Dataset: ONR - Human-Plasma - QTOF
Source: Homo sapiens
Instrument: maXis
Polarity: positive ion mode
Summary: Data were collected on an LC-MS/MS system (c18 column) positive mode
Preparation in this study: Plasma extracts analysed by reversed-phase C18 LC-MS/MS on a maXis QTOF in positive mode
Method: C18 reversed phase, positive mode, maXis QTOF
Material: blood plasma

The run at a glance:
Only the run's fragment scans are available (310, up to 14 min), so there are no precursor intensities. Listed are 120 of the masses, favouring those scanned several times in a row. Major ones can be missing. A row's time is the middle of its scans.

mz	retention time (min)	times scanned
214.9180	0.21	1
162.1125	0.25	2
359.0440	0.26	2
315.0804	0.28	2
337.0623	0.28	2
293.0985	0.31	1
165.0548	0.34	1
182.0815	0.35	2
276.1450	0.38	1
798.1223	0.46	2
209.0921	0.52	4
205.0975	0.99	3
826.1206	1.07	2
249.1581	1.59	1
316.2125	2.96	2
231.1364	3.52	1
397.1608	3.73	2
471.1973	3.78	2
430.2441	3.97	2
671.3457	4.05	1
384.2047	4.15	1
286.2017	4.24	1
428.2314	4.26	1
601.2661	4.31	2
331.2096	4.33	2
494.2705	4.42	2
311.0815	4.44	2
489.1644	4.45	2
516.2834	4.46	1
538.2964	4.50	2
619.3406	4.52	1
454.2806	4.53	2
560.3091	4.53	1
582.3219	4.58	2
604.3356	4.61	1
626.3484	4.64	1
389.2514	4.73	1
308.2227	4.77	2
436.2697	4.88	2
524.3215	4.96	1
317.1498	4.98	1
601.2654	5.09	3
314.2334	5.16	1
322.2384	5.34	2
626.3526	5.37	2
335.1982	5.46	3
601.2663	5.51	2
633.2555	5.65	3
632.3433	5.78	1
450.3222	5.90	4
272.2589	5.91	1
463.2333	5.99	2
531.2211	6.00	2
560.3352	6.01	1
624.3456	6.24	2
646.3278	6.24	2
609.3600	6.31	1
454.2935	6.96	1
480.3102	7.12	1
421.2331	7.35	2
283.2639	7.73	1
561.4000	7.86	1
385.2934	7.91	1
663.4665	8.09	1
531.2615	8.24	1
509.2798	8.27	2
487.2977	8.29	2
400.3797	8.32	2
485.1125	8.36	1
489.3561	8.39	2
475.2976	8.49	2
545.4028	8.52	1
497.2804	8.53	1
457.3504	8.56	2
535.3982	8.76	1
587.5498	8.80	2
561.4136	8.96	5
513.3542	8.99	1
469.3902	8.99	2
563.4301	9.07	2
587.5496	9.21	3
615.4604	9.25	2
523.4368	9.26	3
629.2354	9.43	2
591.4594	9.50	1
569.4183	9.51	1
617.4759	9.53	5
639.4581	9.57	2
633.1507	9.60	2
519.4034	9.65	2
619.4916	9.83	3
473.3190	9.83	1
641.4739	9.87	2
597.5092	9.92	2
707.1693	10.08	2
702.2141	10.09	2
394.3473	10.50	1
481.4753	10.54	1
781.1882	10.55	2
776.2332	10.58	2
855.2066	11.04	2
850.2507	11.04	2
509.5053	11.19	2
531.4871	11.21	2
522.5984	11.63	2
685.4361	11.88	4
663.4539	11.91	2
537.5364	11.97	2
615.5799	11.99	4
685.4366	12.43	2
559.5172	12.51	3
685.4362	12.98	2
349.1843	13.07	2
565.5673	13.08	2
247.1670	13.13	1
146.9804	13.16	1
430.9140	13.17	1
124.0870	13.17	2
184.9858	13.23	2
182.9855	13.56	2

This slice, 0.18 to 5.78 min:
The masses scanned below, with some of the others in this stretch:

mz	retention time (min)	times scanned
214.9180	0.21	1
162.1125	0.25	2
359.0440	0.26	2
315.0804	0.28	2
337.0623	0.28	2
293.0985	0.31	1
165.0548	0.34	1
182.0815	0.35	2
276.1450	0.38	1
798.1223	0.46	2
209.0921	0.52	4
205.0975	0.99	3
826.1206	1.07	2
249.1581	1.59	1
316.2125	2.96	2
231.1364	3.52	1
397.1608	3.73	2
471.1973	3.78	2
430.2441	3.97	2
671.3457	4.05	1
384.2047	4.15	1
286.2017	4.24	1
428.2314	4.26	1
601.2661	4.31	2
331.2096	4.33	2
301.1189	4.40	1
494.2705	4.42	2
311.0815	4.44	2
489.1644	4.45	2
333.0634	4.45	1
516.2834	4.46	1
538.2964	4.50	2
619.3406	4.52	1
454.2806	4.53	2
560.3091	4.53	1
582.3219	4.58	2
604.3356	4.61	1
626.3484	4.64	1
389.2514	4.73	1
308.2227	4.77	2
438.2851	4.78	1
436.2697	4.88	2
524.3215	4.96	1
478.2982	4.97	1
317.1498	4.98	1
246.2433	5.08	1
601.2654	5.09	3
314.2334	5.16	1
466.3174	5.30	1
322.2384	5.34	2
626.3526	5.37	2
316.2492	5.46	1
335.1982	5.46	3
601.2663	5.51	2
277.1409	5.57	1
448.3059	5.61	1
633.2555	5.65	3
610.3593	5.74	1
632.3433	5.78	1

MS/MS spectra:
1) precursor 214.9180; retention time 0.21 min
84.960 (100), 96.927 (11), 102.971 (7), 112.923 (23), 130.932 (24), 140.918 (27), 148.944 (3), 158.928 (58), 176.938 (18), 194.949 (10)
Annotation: Likely inorganic or metal-containing ion.

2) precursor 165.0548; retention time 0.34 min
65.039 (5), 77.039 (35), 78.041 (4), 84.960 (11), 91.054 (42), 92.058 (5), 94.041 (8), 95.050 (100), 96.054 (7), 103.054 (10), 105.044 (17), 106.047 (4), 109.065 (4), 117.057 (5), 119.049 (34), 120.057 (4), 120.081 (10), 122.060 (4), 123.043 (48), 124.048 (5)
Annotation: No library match. No confident formula. Precursor loses C2H2O to 123.043, CH2O2 to 119.049, C2H2O3 to 91.054. By mass alone: 103.054 C8H7+, 95.050 C6H7O+, 91.054 C7H7+, 77.039 C6H5+, 65.039 C5H5+.

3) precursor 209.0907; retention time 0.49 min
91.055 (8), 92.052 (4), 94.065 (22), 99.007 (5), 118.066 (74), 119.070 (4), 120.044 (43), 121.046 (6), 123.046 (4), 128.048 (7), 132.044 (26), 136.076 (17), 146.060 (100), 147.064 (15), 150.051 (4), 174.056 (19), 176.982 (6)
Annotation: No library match. No confident formula. By mass alone: 136.076 C8H10NO+, 118.066 C8H8N+, 94.065 C6H8N+, 91.055 C7H7+.

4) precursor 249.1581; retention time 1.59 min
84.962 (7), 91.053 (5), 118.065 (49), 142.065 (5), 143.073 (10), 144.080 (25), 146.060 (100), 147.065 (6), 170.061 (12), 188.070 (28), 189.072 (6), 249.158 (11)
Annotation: Ion formula probably C12H22N2NaO2+. Another ion of the same compound would help confirm this. Much of the strong signal is not assigned to this ion.

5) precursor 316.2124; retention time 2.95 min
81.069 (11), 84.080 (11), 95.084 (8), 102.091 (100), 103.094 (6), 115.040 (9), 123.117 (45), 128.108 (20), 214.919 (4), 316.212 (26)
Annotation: Ion formula probably C16H30NO5+. This spectrum alone may not be enough to confirm it.
Peak assignments:
81.069 = C6H9+
102.091 = C5H12NO+
123.117 = C9H15+ loss of C7H15NO5
128.108 = C7H14NO+ loss of C9H16O4
316.212 = C16H30NO5+ (precursor)

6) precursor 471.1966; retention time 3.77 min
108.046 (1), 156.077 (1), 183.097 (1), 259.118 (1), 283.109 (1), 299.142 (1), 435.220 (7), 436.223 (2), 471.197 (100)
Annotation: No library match. No confident formula. Precursor loses HCl to 435.220. By mass alone: 156.077 C6H10N3O2+.

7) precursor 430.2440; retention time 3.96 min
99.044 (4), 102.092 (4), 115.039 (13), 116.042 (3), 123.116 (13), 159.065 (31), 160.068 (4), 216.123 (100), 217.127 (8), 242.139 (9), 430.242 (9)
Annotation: [M+H]+ of C21H35NO8, probably COC(=O)CCC(=O)OCCN1C(C)(C)CC(OC(=O)CCC(=O)OC)CC1(C)C. Likely class: Carboxylic acids and derivatives.
Structure candidates for C21H35NO8 [M+H]+, most likely first:
COC(=O)CCC(=O)OCCN1C(C)(C)CC(OC(=O)CCC(=O)OC)CC1(C)C: 78%
other: 22%
Peak assignments:
99.044 = C5H7O2+
115.039 = C5H7O3+ (piece *C(=O)CCC(=O)OC)
123.116 = C9H15+
159.065 = C7H11O4+ (piece *CCOC(=O)CCC(=O)OC)
216.123 = C10H18NO4+
242.139 = C12H20NO4+ loss of C9H16O4
430.242 = C21H36NO8+ (precursor)

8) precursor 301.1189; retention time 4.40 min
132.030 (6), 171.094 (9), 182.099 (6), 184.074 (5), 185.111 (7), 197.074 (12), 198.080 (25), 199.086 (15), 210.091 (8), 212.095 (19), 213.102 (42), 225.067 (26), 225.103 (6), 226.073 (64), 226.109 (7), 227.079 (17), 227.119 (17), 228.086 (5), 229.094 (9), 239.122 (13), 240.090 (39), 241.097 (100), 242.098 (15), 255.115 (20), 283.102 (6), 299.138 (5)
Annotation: Likely formula C16H16N2O4 ([M+H]+, ion C16H17N2O4+).
Peak assignments:
132.030 = C4H6NO4+ loss of C12H11N
198.080 = C12H10N2O+•
199.086 = C12H11N2O+ loss of C4H6O3
210.091 = C14H12NO+ loss of C2H5NO3
213.102 = C13H13N2O+ loss of C3H4O3
225.103 = C14H13N2O+ loss of C2H4O3
226.073 = C13H10N2O2+•
227.119 = C14H15N2O+ loss of C2H2O3
240.090 = C14H12N2O2+•
241.097 = C14H13N2O2+ loss of C2H4O2

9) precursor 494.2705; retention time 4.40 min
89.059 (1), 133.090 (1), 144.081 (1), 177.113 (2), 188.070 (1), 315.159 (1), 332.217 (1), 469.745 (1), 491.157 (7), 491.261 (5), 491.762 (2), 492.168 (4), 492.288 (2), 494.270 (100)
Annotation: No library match. No confident formula. Precursor loses C6H10O5 to 332.217. By mass alone: 144.081 C10H10N+, 89.059 C4H9O2+.

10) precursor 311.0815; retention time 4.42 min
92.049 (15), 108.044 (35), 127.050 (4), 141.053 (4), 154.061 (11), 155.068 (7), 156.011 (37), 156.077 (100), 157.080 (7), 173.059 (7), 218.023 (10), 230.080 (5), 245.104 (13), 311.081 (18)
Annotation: [M+H]+ of C12H14N4O4S, probably Sulfadimethoxine, COc1cc(NS(=O)(=O)c2ccc(N)cc2)nc(OC)n1. Likely class: Benzene and substituted derivatives.
Structure candidates for C12H14N4O4S [M+H]+, most likely first:
Sulfadimethoxine, COc1cc(NS(=O)(=O)c2ccc(N)cc2)nc(OC)n1: 79%
sulphamoprine, COc1cc(OC)nc(NS(=O)(=O)c2ccc(N)cc2)n1: 9%
Sulfadoxine, COc1ncnc(NS(=O)(=O)c2ccc(N)cc2)c1OC: 5%
other: 7%
Peak assignments:
92.049 = C6H6N+ (piece *c1ccc(N)cc1)
108.044 = C6H6NO+
154.061 = C6H8N3O2+ (piece *Nc1cc(OC)nc(OC)n1)
156.011 = C6H6NO2S+ (piece *S(=O)(=O)c1ccc(N)cc1)
156.077 = C6H10N3O2+ (piece *Nc1cc(OC)nc(OC)n1)
218.023 = C6H8N3O4S+ (piece *S(=O)(=O)Nc1cc(OC)nc(OC)n1)
245.104 = C12H13N4O2+ loss of H2O2S
311.081 = C12H15N4O4S+ (precursor)

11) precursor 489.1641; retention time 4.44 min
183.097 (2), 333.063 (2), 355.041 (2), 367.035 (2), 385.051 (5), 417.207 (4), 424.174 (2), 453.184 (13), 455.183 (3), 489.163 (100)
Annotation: Ion formula probably C24H31ClNaO7+. This scan alone may not settle the call.

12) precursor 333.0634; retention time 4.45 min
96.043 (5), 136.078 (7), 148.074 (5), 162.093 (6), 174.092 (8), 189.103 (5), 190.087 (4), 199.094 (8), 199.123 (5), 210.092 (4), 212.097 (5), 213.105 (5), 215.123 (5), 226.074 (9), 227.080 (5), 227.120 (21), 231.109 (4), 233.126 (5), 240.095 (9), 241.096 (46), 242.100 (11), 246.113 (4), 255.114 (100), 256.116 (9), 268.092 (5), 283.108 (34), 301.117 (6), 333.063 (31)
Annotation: Appears at about the same time as scan 10, and the two masses fit one molecule, C12H14N4O4S, as [M+H]+ there and [M+Na]+ here. So this ion is probably C12H14N4NaO4S+.

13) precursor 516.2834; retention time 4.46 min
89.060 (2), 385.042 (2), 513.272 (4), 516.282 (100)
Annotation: Ion formula probably C22H46NO10S+. This scan alone may not settle the call.

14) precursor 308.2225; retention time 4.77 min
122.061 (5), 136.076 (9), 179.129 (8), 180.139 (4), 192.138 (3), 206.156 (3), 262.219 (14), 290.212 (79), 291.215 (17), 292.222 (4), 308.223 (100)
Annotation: Likely formula C18H29NO3 ([M+H]+, ion C18H30NO3+). This scan alone may not settle the call.
Peak assignments:
122.061 = C7H8NO+ loss of C11H22O2
136.076 = C8H10NO+ loss of C10H20O2
192.138 = C12H18NO+ loss of C6H12O2
290.212 = C18H28NO2+ loss of H2O
308.223 = C18H30NO3+ (precursor)

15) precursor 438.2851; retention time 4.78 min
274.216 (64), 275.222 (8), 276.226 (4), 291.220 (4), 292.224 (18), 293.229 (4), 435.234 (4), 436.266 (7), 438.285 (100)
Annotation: Ion formula probably C24H40NO6+.
Peak assignments:
274.216 = C18H28NO+ loss of C6H12O5
438.285 = C24H40NO6+ (precursor)

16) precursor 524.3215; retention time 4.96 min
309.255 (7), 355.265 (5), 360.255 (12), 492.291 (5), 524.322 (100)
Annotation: The ion is C28H46NO8+. This scan alone may not settle the call.

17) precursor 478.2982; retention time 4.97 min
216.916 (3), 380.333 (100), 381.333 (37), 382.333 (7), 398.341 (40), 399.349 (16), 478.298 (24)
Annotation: Ion formula probably C27H44NO4S+. Likely class: Steroids and steroid derivatives.
Peak assignments:
380.333 = C27H42N+ loss of H2O4S
398.341 = C27H44NO+ loss of SO3
478.298 = C27H44NO4S+ (precursor)

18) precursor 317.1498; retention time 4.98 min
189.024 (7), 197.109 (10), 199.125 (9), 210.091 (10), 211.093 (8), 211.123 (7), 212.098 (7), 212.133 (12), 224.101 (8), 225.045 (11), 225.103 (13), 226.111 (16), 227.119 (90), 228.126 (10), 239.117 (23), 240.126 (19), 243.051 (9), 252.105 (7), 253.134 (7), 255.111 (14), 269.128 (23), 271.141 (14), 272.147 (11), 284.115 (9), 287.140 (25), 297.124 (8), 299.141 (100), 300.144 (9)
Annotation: The ion is C17H21N2O4+. This scan alone may not settle the call.

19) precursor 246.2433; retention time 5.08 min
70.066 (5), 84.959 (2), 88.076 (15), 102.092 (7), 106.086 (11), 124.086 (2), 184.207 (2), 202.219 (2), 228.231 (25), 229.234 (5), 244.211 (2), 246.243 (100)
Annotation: The ion is C14H32NO2+.
Peak assignments:
184.207 = C12H26N+ loss of C2H6O2
246.243 = C14H32NO2+ (precursor)

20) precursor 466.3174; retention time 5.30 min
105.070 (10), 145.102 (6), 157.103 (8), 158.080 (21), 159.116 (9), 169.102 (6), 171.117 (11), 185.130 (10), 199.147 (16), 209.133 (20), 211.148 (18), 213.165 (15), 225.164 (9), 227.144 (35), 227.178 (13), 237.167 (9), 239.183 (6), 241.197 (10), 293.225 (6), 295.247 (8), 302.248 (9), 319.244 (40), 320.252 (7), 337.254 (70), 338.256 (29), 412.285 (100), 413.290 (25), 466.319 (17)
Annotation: [M+H]+ of C26H43NO6, probably glycocholic acid, CC(CCC(=O)NCC(=O)O)C1CCC2C3C(O)CC4CC(O)CCC4(C)C3CC(O)C12C. Likely class: Steroids and steroid derivatives.
Structure candidates for C26H43NO6 [M+H]+, most likely first:
glycocholic acid, CC(CCC(=O)NCC(=O)O)C1CCC2C3C(O)CC4CC(O)CCC4(C)C3CC(O)C12C: 88%
other: 12%
Peak assignments:
105.070 = C8H9+
158.080 = C7H12NO3+ (piece *C(C)CCC(=O)NCC(=O)O)
169.102 = C13H13+
171.117 = C13H15+
199.147 = C15H19+
209.133 = C16H17+
211.148 = C16H19+
213.165 = C16H21+
225.164 = C17H21+
227.144 = C16H19O+
302.248 = C20H32NO+ loss of C6H12O5
337.254 = C24H33O+
412.285 = C26H38NO3+ loss of 3 H2O
466.319 = C26H44NO6+ (precursor)

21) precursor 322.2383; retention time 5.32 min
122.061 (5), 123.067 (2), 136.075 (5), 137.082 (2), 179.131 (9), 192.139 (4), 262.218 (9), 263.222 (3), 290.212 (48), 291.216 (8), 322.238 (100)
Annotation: Tentatively methyl 12-(5-hydroxy-6-methyl-2-pyridinyl)dodecanoate, COC(=O)CCCCCCCCCCCc1ccc(O)c(C)n1 or a related isomer (C19H31NO3, [M+H]+).
Structure candidates for C19H31NO3 [M+H]+, most likely first:
methyl 12-(5-hydroxy-6-methyl-2-pyridinyl)dodecanoate, COC(=O)CCCCCCCCCCCc1ccc(O)c(C)n1: 27%
other: 73%
Peak assignments:
136.075 = C8H10NO+ loss of C11H22O2
179.131 = C11H17NO+•
262.218 = C17H28NO+ loss of C2H4O2
290.212 = C18H28NO2+ loss of CH4O
322.238 = C19H32NO3+ (precursor)

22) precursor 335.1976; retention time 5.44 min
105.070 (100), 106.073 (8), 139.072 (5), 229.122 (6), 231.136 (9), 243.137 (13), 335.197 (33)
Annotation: Likely formula C19H22N6 ([M+H]+, ion C19H23N6+). This scan alone may not settle the call.
Peak assignments:
105.070 = C8H9+
335.197 = C19H23N6+ (precursor)

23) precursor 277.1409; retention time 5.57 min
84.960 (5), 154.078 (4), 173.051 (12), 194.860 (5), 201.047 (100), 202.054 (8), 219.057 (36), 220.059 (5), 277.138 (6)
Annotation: The ion is C14H22NaO4+. Another ion of the same compound would help confirm this. Much of the strong signal is not assigned to this ion.

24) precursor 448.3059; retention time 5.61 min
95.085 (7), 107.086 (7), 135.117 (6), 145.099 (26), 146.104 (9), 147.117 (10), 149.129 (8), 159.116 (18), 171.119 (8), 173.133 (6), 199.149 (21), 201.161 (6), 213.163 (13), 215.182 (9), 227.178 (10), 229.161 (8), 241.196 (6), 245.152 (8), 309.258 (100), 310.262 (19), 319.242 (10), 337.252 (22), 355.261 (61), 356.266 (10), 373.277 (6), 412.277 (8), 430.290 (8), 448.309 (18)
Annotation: Ion formula probably C26H42NO5+. This spectrum alone may not be enough to confirm it.

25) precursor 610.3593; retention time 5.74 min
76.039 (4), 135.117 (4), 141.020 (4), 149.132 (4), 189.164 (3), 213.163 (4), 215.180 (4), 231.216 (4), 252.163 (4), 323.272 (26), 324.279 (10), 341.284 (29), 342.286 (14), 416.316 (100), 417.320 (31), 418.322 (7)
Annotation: Tentatively CC(CCC(=O)NCC(=O)O)C1CCC2C3CCC4CC(OC5OC(C(=O)O)C(O)C(O)C5O)CCC4(C)C3CCC12C or a related isomer (C32H51NO10, [M+H]+). Likely class: Steroids and steroid derivatives.
Peak assignments:
76.039 = C2H6NO2+
215.180 = C16H23+
323.272 = C24H35+
341.284 = C24H37O+
416.316 = C26H42NO3+ loss of C6H10O7

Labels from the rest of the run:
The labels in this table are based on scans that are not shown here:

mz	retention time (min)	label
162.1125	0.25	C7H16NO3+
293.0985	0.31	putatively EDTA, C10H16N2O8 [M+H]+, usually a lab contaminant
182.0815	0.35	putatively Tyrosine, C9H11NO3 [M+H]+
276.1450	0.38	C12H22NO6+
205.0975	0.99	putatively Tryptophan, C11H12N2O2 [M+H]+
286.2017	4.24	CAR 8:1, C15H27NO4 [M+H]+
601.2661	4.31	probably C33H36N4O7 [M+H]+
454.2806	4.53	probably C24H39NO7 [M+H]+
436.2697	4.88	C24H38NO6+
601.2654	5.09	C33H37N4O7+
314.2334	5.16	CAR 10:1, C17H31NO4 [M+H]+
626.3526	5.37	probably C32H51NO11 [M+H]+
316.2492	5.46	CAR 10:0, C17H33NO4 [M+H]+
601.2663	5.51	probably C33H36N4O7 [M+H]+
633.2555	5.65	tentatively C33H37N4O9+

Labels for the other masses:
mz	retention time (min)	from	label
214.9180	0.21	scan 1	probably an inorganic or metal-containing ion
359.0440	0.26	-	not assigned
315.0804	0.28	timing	probably [M+Na]+ of the molecule that gives 293.0985 (putatively EDTA), usually a lab contaminant
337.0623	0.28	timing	probably [M+2Na-H]+ of the molecule that gives 293.0985 (putatively EDTA), usually a lab contaminant
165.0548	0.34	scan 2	not assigned
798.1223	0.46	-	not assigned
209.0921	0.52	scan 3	not assigned
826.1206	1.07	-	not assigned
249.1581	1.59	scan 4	tentatively C12H22N2NaO2+ (the spectrum may be mixed)
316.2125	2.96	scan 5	tentatively C16H30NO5+
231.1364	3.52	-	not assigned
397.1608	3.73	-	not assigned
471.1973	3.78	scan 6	not assigned
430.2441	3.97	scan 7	likely COC(=O)CCC(=O)OCCN1C(C)(C)CC(OC(=O)CCC(=O)OC)CC1(C)C, C21H35NO8 [M+H]+, usually a lab contaminant
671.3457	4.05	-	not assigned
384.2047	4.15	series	likely an ethoxylated polymer, one of a series with steps of C2H4O
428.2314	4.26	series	likely an ethoxylated polymer, one of a series with steps of C2H4O
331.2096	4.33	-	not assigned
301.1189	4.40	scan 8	probably C16H16N2O4 [M+H]+
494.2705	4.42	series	likely an ethoxylated polymer, one of a series with steps of C2H4O
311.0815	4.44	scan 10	likely Sulfadimethoxine, C12H14N4O4S [M+H]+, often an added standard
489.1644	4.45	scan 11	tentatively C24H31ClNaO7+
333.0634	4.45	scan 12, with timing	probably [M+Na]+ of the molecule that gives 311.0815 (likely Sulfadimethoxine), often an added standard
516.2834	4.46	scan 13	tentatively C22H46NO10S+, in a PEG-type series, so probably a contaminant
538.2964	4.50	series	likely an ethoxylated polymer, one of a series with steps of C2H4O
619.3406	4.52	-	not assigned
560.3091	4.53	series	likely an ethoxylated polymer, one of a series with steps of C2H4O
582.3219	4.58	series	likely an ethoxylated polymer, one of a series with steps of C2H4O
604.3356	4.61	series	likely an ethoxylated polymer, one of a series with steps of C2H4O
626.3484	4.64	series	likely an ethoxylated polymer, one of a series with steps of C2H4O
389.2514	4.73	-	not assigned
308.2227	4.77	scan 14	probably C18H29NO3 [M+H]+
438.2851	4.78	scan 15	tentatively C24H40NO6+
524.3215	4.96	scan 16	probably C28H46NO8+
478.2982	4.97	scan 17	tentatively C27H44NO4S+
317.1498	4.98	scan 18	probably C17H21N2O4+
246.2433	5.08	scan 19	C14H32NO2+
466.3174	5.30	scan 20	likely glycocholic acid, C26H43NO6 [M+H]+
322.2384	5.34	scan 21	tentatively methyl 12-(5-hydroxy-6-methyl-2-pyridinyl)dodecanoate or an isomer, C19H31NO3 [M+H]+
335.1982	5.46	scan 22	probably C19H22N6 [M+H]+
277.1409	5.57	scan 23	probably C14H22NaO4+ (the spectrum may be mixed)
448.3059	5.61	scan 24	tentatively C26H42NO5+
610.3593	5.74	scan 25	tentatively CC(CCC(=O)NCC(=O)O)C1CCC2C3CCC4CC(OC5OC(C(=O)O)C(O)C(O)C5O)CCC4(C)C3CCC12C or an isomer, C32H51NO10 [M+H]+
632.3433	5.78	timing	probably [M+Na]+ of the molecule that gives 610.3593 (C32H51NO10)

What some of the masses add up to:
- At 0.31 min, 3 masses probably come from one molecule, putatively EDTA (C10H16N2O8), usually a lab contaminant: 293.0985 [M+H]+, 315.0804 [M+Na]+ and 337.0623 [M+2Na-H]+.
- At 4.44 min, 2 masses probably come from one molecule, likely Sulfadimethoxine (C12H14N4O4S), often an added standard: 311.0815 [M+H]+ and 333.0634 [M+Na]+.
- At 5.74 min, 2 masses probably come from one molecule, tentatively CC(CCC(=O)NCC(=O)O)C1CCC2C3CCC4CC(OC5OC(C(=O)O)C(O)C(O)C5O)CCC4(C)C3CCC12C or an isomer (C32H51NO10): 610.3593 [M+H]+ and 632.3433 [M+Na]+.